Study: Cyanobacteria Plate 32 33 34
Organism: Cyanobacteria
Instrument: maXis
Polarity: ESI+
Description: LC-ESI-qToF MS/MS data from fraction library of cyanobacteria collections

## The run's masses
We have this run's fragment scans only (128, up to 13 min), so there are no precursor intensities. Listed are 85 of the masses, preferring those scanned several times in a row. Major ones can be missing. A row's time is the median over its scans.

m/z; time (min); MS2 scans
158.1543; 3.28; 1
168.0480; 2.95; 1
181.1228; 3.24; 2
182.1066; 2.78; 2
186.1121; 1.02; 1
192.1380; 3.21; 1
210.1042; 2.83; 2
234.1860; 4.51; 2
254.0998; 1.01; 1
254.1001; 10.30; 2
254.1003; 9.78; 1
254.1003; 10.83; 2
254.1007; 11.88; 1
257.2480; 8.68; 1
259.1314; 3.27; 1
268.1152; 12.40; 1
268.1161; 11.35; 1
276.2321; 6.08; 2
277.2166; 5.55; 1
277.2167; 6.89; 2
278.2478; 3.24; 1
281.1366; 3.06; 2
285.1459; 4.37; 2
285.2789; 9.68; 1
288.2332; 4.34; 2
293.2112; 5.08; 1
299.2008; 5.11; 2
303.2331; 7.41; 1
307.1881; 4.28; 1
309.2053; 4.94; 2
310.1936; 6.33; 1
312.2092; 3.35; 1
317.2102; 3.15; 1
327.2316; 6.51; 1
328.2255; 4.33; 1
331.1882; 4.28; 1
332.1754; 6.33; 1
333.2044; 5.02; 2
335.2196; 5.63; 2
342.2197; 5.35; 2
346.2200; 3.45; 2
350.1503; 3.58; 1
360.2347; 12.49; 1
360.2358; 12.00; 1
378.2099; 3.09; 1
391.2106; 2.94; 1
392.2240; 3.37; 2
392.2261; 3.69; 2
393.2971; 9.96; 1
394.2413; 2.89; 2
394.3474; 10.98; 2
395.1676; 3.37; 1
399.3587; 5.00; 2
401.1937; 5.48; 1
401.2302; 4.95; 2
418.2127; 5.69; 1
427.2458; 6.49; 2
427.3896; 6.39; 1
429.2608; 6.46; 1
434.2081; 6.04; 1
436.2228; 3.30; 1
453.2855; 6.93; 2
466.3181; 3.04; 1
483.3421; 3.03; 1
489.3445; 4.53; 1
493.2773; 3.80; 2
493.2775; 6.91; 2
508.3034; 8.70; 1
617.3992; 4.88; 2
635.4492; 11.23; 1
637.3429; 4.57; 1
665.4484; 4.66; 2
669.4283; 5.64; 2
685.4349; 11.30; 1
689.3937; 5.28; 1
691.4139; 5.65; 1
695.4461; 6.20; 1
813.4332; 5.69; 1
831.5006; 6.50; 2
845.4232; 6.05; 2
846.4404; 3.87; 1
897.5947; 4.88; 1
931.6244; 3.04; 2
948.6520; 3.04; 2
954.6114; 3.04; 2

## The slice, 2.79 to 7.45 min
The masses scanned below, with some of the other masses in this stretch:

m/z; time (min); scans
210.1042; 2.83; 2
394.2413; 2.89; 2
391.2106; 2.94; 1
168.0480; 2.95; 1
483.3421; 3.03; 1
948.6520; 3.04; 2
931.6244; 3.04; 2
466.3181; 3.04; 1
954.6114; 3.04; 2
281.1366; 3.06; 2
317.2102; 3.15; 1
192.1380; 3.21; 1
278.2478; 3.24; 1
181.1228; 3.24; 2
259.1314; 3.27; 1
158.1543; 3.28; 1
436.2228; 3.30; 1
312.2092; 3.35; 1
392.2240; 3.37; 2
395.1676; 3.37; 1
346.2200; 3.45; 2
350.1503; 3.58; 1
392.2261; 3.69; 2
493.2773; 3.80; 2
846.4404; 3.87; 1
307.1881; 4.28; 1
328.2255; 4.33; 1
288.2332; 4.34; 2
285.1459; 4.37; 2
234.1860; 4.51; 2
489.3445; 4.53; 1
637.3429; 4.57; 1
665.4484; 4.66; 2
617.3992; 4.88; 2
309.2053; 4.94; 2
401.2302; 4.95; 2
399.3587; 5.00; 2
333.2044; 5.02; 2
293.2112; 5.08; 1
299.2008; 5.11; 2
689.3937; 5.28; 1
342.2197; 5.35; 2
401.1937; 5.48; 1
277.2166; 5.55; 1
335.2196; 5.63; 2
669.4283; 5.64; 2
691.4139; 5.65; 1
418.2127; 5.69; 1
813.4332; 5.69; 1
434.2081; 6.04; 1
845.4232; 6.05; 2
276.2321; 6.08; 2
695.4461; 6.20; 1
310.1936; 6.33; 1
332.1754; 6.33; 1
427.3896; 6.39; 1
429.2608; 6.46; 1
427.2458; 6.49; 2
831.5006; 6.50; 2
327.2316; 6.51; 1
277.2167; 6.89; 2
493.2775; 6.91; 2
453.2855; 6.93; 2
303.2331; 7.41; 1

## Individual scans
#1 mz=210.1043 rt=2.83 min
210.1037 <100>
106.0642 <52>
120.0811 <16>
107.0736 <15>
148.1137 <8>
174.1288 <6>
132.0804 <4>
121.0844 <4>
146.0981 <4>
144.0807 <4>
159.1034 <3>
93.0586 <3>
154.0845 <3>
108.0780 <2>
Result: Ion C12H17ClN+, likely [M+H]+ of C12H16ClN; structure open. Estimated probability 0.96.
Fragment ions: 106.0642 C7H8N+; 107.0736 C7H9N+•; 120.0811 C8H10N+ (C4H7Cl lost); 132.0804 C9H10N+ (C3H7Cl lost); 174.1288 C12H16N+ (HCl lost); 210.1037 C12H17ClN+ precursor

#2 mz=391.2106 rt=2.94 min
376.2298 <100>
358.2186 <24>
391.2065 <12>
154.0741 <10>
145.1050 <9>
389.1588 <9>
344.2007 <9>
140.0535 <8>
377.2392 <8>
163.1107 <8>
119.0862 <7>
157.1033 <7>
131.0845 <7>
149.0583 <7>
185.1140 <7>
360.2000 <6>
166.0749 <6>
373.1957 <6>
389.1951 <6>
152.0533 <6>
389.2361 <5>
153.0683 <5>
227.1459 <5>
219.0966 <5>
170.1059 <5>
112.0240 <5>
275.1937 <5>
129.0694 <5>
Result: Ion formula probably C20H32NaO6+. This spectrum alone may not be enough to confirm it. Much of the strong signal is not assigned to this ion.

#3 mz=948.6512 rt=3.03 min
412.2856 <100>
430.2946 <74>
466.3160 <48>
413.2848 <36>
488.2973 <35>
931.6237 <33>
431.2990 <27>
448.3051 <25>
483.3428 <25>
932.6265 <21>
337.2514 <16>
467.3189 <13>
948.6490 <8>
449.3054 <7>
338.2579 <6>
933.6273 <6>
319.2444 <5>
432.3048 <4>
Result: The ion is C52H90N3O12+. This ion alone may not settle the call. Estimated probability 0.92.
Fragment ions: 337.2514 C24H33O+; 338.2579 C22H32N3+; 412.2856 C26H38NO3+; 430.2946 C26H40NO4+; 448.3051 C26H42NO5+; 449.3054 C30H41O3+; 466.3160 C26H44NO6+; 483.3428 C26H47N2O6+; 931.6237 C52H87N2O12+ (NH3 lost); 932.6265 C51H86N3O12+ (CH4 lost); 948.6490 C52H90N3O12+ precursor

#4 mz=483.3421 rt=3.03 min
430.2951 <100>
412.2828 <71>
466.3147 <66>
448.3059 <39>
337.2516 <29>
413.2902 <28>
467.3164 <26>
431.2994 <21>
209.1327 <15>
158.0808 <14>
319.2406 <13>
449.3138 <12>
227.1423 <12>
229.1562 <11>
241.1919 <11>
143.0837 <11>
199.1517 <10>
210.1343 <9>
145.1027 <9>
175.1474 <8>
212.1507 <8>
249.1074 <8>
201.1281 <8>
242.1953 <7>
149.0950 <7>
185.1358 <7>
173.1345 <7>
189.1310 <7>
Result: glycocholic acid, CC(CCC(=O)NCC(=O)O)C1CCC2C3C(O)CC4CC(O)CCC4(C)C3CC(O)C12C or a close isomer (C26H43NO6, [M+NH4]+). Estimated probability 0.93. Likely class: Steroids and steroid derivatives.
Chance of each structure for C26H43NO6 [M+NH4]+: glycocholic acid, CC(CCC(=O)NCC(=O)O)C1CCC2C3C(O)CC4CC(O)CCC4(C)C3CC(O)C12C: 44%; CC(CCC(=O)NCC(=O)O)C1CCC2C3(O)CCC4CC(O)CCC4(C)C3CC(O)C12C: 7%; CC(CCC(=O)NCC(=O)O)C1CCC2C3CC(O)C4CC(O)CCC4(C)C3CC(O)C12C: 4%; none of these: 45%
Fragment ions: 149.0950 C10H13O+; 158.0808 C7H12NO3+; 175.1474 C13H19+; 201.1281 C14H17O+; 209.1327 C16H17+; 210.1343 C8H20NO5+; 227.1423 C16H19O+; 241.1919 C13H25N2O2+; 249.1074 C9H17N2O6+; 319.2406 C24H31+; 337.2516 C24H33O+; 412.2828 C26H38NO3+; 413.2902 C23H41O6+ (C3H6N2 lost); 430.2951 C26H40NO4+ (2 H2O + NH3 lost); 448.3059 C26H42NO5+ (H2O + NH3 lost); 449.3138 C26H43NO5+•; 466.3147 C26H44NO6+ (NH3 lost)

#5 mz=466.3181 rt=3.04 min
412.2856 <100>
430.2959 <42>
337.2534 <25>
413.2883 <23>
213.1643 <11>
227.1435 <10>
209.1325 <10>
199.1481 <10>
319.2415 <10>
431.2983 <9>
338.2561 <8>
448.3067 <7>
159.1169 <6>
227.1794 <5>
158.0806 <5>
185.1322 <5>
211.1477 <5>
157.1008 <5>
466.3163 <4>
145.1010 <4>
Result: Comes out with scan 4, and together they fit one molecule, C26H43NO6, as [M+NH4]+ there and [M+H]+ here. Putatively glycocholic acid (C26H43NO6, [M+H]+): CC(CCC(=O)NCC(=O)O)C1CCC2C3C(O)CC4CC(O)CCC4(C)C3CC(O)C12C.
Fragment ions: 157.1008 C12H13+; 158.0806 C7H12NO3+; 159.1169 C12H15+; 185.1322 C14H17+; 199.1481 C15H19+; 209.1325 C16H17+; 211.1477 C16H19+; 213.1643 C16H21+; 227.1435 C16H19O+; 227.1794 C17H23+; 319.2415 C24H31+; 337.2534 C24H33O+; 412.2856 C26H38NO3+ (3 H2O lost); 430.2959 C26H40NO4+ (2 H2O lost); 448.3067 C26H42NO5+ (H2O lost); 466.3163 C26H44NO6+ precursor

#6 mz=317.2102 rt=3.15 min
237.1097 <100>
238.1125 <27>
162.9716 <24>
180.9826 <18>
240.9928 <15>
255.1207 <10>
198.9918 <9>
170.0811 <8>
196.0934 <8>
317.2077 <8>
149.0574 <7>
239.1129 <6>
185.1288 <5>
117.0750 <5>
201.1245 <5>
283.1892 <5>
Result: Ion formula probably C20H29O3+. This scan alone may not settle the call. Much of the strong signal is not assigned to this ion.

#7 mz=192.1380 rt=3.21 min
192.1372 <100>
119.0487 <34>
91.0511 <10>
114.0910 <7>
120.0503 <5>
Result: Ion C12H18NO+, likely [M+H]+ of C12H17NO; structure open. Estimated probability 0.99. Likely class: Benzene and substituted derivatives.
Chance of each structure for C12H17NO [M+H]+: DEET, CCN(CC)C(=O)c1cccc(C)c1: 11%; N,N-diethyl-2-methylbenzamide, CCN(CC)C(=O)c1ccccc1C: 4%; N,N-diethyl-4-methylbenzamide, CCN(CC)C(=O)c1ccc(C)cc1: 4%; none of these: 81%
Fragment ions: 114.0910 C6H12NO+ (C6H6 lost); 119.0487 C8H7O+ (C4H11N lost); 192.1372 C12H18NO+ precursor

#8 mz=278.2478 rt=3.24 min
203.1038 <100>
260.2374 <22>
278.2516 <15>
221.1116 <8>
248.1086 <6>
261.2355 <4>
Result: The ion is C18H32NO+. This scan alone may not settle the call. Much of the strong signal is not assigned to this ion.

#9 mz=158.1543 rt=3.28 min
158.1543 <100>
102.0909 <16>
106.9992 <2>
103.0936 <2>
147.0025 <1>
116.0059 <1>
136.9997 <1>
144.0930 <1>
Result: Ion C9H20NO+, likely [M+H]+ of C9H19NO; structure open. Estimated probability 0.94.
Fragment ions: 102.0909 C5H12NO+ (C4H8 lost); 158.1543 C9H20NO+ precursor

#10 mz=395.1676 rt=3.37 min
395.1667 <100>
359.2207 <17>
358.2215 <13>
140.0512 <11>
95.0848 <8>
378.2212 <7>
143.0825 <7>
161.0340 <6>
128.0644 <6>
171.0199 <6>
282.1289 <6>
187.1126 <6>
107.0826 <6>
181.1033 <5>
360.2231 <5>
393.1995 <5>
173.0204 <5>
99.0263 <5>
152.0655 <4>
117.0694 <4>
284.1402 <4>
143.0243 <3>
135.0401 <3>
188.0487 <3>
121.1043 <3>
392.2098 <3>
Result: Ion formula probably C18H28NaO8+. This ion alone may not settle the call.

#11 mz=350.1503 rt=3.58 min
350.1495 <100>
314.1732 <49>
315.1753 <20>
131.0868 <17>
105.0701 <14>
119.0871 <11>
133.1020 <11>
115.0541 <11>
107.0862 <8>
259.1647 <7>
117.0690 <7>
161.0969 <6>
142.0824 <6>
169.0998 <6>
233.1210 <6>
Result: Losses from the precursor: HCl to 314.1732. Low-mass fragments fit 133.1020 C10H13+, 115.0541 C9H7+, 107.0862 C8H11+, 105.0701 C8H9+. No formula scored well. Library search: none.

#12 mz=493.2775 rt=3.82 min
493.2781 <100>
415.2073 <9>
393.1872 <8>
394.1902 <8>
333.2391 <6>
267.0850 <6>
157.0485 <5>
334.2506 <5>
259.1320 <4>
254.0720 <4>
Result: Ion formula probably C25H42NaO8+. This scan alone may not settle the call. Estimated probability 0.72.
Fragment ions: 157.0485 C7H9O4+; 333.2391 C19H34NaO3+; 334.2506 C21H34O3+•; 393.1872 C19H30NaO7+; 493.2781 C25H42NaO8+ precursor

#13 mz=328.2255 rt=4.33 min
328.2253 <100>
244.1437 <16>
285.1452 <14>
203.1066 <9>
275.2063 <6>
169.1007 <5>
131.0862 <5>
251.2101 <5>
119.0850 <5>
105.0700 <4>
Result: Low-mass fragments fit 169.1007 C13H13+, 131.0862 C10H11+, 119.0850 C9H11+, 105.0700 C8H9+. No formula scored well. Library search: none.

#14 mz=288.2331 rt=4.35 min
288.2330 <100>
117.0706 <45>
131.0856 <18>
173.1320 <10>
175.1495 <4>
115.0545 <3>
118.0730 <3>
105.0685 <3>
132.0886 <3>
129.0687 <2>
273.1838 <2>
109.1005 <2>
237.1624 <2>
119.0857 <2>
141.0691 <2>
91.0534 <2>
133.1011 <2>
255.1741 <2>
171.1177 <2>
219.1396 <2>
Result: The ion is C19H30NO+. Estimated probability 1.00.
Fragment ions: 91.0534 C7H7+; 109.1005 C8H13+; 115.0545 C9H7+; 117.0706 C9H9+; 119.0857 C9H11+; 131.0856 C10H11+; 133.1011 C10H13+; 141.0691 C11H9+; 171.1177 C13H15+; 173.1320 C13H17+; 288.2330 C19H30NO+ precursor

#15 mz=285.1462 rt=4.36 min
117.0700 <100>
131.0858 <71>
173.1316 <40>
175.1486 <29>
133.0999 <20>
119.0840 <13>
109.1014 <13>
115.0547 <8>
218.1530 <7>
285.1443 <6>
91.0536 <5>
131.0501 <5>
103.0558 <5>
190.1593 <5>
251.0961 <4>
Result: Ion formula probably C16H22NaO3+. Estimated probability 0.65.
Fragment ions: 91.0536 C7H7+; 109.1014 C8H13+; 115.0547 C9H7+; 117.0700 C9H9+; 131.0501 C9H7O+; 131.0858 C10H11+; 173.1316 C13H17+; 175.1486 C13H19+; 285.1443 C16H22NaO3+ precursor

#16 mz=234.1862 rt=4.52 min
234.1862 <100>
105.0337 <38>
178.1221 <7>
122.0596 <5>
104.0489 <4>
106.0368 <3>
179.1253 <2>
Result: Tentatively N,N-dibutylbenzamide, CCCCN(CCCC)C(=O)c1ccccc1 (C15H23NO, [M+H]+). Estimated probability 0.51. Likely class: Benzene and substituted derivatives.
Chance of each structure for C15H23NO [M+H]+: N,N-dibutylbenzamide, CCCCN(CCCC)C(=O)c1ccccc1: 51%; none of these: 49%
Fragment ions: 104.0489 C7H6N+; 105.0337 C7H5O+; 122.0596 C7H8NO+; 178.1221 C11H16NO+ (C4H8 lost); 234.1862 C15H24NO+ precursor

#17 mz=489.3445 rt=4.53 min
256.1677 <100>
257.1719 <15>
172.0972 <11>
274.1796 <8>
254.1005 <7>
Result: Elutes with scan 16, and together they fit one molecule, C15H23NO, as [M+H]+ there and [2M+Na]+ here. The ion is then C30H46N2NaO2+.
Fragment ions: 172.0972 C9H13N2Na+•; 274.1796 C17H24NO2+

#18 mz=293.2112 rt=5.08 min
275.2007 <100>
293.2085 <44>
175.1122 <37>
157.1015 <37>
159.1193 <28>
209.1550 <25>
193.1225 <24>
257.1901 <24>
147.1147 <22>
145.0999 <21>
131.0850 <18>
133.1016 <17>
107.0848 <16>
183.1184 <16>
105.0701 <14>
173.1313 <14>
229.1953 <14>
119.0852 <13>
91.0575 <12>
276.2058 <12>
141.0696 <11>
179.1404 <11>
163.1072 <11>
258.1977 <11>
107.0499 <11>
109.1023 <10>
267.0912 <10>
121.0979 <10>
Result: The ion is C18H29O3+. Estimated probability 0.99.
Fragment ions: 105.0701 C8H9+; 107.0499 C7H7O+; 107.0848 C8H11+; 119.0852 C9H11+; 131.0850 C10H11+; 133.1016 C10H13+; 141.0696 C11H9+; 157.1015 C12H13+; 173.1313 C13H17+; 175.1122 C12H15O+; 193.1225 C12H17O2+; 229.1953 C17H25+ (CH2O2 + H2O lost); 257.1901 C18H25O+ (2 H2O lost); 258.1977 C18H26O+•; 275.2007 C18H27O2+ (H2O lost); 293.2085 C18H29O3+ precursor

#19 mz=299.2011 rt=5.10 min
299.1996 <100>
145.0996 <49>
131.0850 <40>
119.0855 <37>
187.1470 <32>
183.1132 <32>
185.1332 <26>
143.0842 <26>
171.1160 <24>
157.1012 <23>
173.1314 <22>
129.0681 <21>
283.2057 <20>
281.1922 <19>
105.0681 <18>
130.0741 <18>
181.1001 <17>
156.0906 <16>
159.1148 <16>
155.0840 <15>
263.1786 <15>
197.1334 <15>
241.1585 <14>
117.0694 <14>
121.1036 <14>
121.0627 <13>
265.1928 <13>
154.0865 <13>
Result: The ion is C20H27O2+.

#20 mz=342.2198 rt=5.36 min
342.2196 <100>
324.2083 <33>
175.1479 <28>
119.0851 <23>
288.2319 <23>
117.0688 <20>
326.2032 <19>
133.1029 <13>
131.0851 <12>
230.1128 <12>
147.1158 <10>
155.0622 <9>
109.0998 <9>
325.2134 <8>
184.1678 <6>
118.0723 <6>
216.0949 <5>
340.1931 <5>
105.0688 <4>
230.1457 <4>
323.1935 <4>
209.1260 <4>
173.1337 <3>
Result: Ion C19H33ClNO2+, likely [M+H]+ of C19H32ClNO2; structure open. Estimated probability 0.82.
Fragment ions: 105.0688 C8H9+; 117.0688 C9H9+; 119.0851 C9H11+; 131.0851 C10H11+; 147.1158 C11H15+; 155.0622 C9H12Cl+; 175.1479 C13H19+; 288.2319 C19H30NO+; 324.2083 C19H31ClNO+ (H2O lost); 342.2196 C19H33ClNO2+ precursor

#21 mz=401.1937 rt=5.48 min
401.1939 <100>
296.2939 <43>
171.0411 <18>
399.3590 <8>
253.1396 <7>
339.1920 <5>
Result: Ion formula probably C21H30NaO6+.

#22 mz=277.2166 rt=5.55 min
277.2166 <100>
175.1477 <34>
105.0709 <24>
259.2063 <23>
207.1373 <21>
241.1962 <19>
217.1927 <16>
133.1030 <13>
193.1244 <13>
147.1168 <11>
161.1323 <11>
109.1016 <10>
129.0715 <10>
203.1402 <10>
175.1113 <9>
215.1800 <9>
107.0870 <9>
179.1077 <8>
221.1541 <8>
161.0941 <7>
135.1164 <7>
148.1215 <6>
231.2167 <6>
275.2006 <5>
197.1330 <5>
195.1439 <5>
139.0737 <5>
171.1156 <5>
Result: The ion is C18H29O2+. Estimated probability 1.00.
Fragment ions: 105.0709 C8H9+; 109.1016 C8H13+; 135.1164 C10H15+; 147.1168 C11H15+; 161.1323 C12H17+; 175.1113 C12H15O+; 175.1477 C13H19+; 179.1077 C11H15O2+ (C7H14 lost); 197.1330 C15H17+; 207.1373 C13H19O2+ (C5H10 lost); 215.1800 C16H23+ (C2H6O2 lost); 221.1541 C14H21O2+ (C4H8 lost); 241.1962 C18H25+ (2 H2O lost); 259.2063 C18H27O+ (H2O lost); 277.2166 C18H29O2+ precursor

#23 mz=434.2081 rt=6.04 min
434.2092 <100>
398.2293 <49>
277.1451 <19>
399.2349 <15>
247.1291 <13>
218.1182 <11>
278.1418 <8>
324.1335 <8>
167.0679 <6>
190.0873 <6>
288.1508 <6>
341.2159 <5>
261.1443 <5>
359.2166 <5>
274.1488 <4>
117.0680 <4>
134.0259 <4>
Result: Losses from the precursor: HCl to 398.2293, C6H10O4 to 288.1508. No formula scored well. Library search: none.

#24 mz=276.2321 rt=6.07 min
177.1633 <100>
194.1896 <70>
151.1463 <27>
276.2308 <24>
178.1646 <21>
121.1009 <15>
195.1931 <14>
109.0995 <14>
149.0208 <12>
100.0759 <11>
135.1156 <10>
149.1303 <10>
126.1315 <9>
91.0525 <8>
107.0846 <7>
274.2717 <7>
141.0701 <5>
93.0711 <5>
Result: Formula candidates: C18H30NO+, score 0.77. If C18H30NO+: fragment formulas: 194.1896 C13H24N+, 177.1633 C13H21+, 141.0701 C11H9+, 135.1156 C10H15+, 121.1009 C9H13+, 107.0846 C8H11+, 100.0759 C5H10NO+. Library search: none.

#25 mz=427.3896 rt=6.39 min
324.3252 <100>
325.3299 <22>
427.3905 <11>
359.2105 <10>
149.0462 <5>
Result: The ion is C25H51N2O3+. Estimated probability 0.91.
Chance of each structure for C25H50N2O3 [M+H]+: carboxymethyl-dimethyl-[3-(octadecanoylamino)propyl]azanium, CCCCCCCCCCCCCCCCCC(=O)NCCC[N+](C)(C)CC(=O)[O-]: 18%; CC(C)CCCCCCCCCCCCCCC(=O)NCCC[N+](C)(C)CC(=O)[O-]: 4%; none of these: 78%
Fragment ions: 324.3252 C21H42NO+; 427.3905 C25H51N2O3+ precursor

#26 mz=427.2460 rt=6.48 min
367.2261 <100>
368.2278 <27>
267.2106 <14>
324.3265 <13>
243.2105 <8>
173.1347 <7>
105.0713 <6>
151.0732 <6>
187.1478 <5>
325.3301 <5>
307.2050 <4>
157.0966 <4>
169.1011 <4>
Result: Ion C24H36NaO5+, likely [M+Na]+ of C24H36O5; structure open. Estimated probability 0.93.
Fragment ions: 151.0732 C7H12NaO2+; 169.1011 C13H13+; 187.1478 C14H19+; 243.2105 C18H27+; 267.2106 C20H27+

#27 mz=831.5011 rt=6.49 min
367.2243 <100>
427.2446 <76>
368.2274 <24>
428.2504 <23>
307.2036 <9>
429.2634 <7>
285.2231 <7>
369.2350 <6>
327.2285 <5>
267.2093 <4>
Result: Elutes with scan 26, and the two masses fit one molecule, C24H36O5, as [M+Na]+ there and [2M+Na]+ here. That would make the ion C48H72NaO10+.
Fragment ions: 285.2231 C20H29O+; 327.2285 C20H32NaO2+

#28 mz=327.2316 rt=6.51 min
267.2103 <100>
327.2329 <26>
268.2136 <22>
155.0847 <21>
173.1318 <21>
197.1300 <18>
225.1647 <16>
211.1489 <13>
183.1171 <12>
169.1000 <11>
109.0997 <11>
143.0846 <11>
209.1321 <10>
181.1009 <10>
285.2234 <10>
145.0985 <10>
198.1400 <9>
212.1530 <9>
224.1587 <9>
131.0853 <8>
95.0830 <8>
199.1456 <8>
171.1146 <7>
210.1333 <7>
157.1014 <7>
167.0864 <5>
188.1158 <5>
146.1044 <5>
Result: The ion is C22H31O2+. Estimated probability 1.00.
Fragment ions: 131.0853 C10H11+; 143.0846 C11H11+; 155.0847 C12H11+; 157.1014 C12H13+; 167.0864 C13H11+; 169.1000 C13H13+; 173.1318 C13H17+; 181.1009 C14H13+; 183.1171 C14H15+; 209.1321 C16H17+; 211.1489 C16H19+; 225.1647 C17H21+; 267.2103 C20H27+ (C2H4O2 lost); 327.2329 C22H31O2+ precursor

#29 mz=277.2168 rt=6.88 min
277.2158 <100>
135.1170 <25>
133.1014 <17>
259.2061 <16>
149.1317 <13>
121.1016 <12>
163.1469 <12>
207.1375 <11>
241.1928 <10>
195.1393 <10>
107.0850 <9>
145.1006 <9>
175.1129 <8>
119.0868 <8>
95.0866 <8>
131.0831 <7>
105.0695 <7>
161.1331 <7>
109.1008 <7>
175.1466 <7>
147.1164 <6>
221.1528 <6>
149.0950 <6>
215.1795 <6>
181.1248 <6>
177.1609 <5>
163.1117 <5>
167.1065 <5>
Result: The ion is C18H29O2+. Estimated probability 1.00. Likely class: Fatty Acyls.
Fragment ions: 105.0695 C8H9+; 107.0850 C8H11+; 109.1008 C8H13+; 121.1016 C9H13+; 133.1014 C10H13+; 135.1170 C10H15+; 145.1006 C11H13+; 147.1164 C11H15+; 149.0950 C10H13O+; 149.1317 C11H17+; 161.1331 C12H17+; 163.1117 C11H15O+; 163.1469 C12H19+; 167.1065 C10H15O2+; 175.1129 C12H15O+; 207.1375 C13H19O2+ (C5H10 lost); 215.1795 C16H23+ (C2H6O2 lost); 221.1528 C14H21O2+ (C4H8 lost); 259.2061 C18H27O+ (H2O lost); 277.2158 C18H29O2+ precursor

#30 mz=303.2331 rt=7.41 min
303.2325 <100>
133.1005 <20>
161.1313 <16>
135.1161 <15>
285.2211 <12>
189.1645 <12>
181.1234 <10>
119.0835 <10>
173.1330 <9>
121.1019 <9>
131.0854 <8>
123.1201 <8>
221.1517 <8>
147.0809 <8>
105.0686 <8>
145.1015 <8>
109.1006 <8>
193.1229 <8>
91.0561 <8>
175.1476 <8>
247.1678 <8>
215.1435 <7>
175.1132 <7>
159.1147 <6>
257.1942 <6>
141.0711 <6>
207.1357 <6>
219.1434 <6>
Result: The ion is C20H31O2+. Estimated probability 1.00.
Fragment ions: 109.1006 C8H13+; 121.1019 C9H13+; 131.0854 C10H11+; 133.1005 C10H13+; 135.1161 C10H15+; 145.1015 C11H13+; 147.0809 C10H11O+; 161.1313 C12H17+; 173.1330 C13H17+; 175.1476 C13H19+; 181.1234 C11H17O2+; 189.1645 C14H21+; 193.1229 C12H17O2+; 215.1435 C15H19O+ (C5H12O lost); 247.1678 C16H23O2+ (C4H8 lost); 285.2211 C20H29O+ (H2O lost); 303.2325 C20H31O2+ precursor

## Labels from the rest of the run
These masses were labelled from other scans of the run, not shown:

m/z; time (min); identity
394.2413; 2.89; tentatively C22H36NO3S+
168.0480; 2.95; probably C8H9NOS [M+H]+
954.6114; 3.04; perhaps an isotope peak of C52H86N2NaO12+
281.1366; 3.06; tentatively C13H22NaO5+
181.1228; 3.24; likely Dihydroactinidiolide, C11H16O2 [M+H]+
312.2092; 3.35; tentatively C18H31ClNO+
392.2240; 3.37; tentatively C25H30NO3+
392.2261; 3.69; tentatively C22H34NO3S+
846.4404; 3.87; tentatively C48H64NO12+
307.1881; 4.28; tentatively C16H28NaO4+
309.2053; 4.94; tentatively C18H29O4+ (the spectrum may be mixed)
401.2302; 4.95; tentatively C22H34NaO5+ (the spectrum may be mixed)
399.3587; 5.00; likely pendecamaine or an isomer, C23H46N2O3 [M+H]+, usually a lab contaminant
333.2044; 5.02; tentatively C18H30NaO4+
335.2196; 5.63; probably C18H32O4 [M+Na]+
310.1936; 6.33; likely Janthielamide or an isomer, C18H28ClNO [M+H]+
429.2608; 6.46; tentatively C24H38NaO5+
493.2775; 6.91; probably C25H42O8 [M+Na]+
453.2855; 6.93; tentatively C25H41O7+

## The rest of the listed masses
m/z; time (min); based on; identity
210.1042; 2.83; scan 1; probably C12H16ClN [M+H]+
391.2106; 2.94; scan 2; tentatively C20H32NaO6+ (the spectrum may be mixed)
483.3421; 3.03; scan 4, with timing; probably [M+NH4]+ of the molecule that gives 466.3181 (putatively glycocholic acid)
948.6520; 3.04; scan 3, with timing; probably [2M+NH4]+ of the molecule that gives 466.3181 (putatively glycocholic acid)
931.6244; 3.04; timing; probably [2M+H]+ of the molecule that gives 466.3181 (putatively glycocholic acid)
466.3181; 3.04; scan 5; putatively glycocholic acid, C26H43NO6 [M+H]+
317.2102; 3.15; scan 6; tentatively C20H29O3+ (the spectrum may be mixed)
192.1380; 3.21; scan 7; probably C12H17NO [M+H]+
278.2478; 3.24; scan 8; probably C18H32NO+ (the spectrum may be mixed)
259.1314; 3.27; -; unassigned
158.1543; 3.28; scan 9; probably C9H19NO [M+H]+
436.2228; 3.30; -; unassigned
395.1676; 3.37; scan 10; tentatively C18H28NaO8+
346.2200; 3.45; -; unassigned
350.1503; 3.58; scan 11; unassigned
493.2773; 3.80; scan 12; tentatively C25H42NaO8+
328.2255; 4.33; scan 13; unassigned
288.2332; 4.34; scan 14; C19H30NO+
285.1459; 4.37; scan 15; tentatively C16H22NaO3+
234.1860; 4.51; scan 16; tentatively N,N-dibutylbenzamide, C15H23NO [M+H]+, usually a lab contaminant
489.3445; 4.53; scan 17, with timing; probably [2M+Na]+ of the molecule that gives 234.1860 (tentatively N,N-dibutylbenzamide), usually a lab contaminant
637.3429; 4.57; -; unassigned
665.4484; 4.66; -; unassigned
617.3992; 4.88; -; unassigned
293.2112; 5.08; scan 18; C18H29O3+
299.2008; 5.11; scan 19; probably C20H27O2+
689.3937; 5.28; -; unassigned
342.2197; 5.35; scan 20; probably C19H32ClNO2 [M+H]+
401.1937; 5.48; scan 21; tentatively C21H30NaO6+
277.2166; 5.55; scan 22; C18H29O2+
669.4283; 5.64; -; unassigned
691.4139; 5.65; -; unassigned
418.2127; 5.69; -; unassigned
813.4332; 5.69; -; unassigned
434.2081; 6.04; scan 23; unassigned
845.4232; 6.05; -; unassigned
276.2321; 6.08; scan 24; unassigned
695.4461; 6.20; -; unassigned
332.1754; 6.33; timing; probably [M+Na]+ of the molecule that gives 310.1936 (likely Janthielamide or an isomer)
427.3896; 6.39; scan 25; C25H51N2O3+
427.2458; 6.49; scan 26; probably C24H36O5 [M+Na]+
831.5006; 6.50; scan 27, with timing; probably [2M+Na]+ of the molecule that gives 427.2458 (C24H36O5)
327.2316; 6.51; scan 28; C22H31O2+
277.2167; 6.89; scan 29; C18H29O2+
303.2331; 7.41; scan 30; C20H31O2+

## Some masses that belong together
- At 3.04 min, 4 masses probably come from one molecule, putatively glycocholic acid (C26H43NO6): 466.3181 [M+H]+, 483.3421 [M+NH4]+, 931.6244 [2M+H]+ and 948.6520 [2M+NH4]+.
- At 4.51 min, 2 masses probably come from one molecule, tentatively N,N-dibutylbenzamide (C15H23NO), usually a lab contaminant: 234.1860 [M+H]+ and 489.3445 [2M+Na]+.
- At 6.33 min, 2 masses probably come from one molecule, likely Janthielamide or an isomer (C18H28ClNO): 310.1936 [M+H]+ and 332.1754 [M+Na]+.
- At 6.49 min, 2 masses probably come from one molecule, C24H36O5: 427.2458 [M+Na]+ and 831.5006 [2M+Na]+.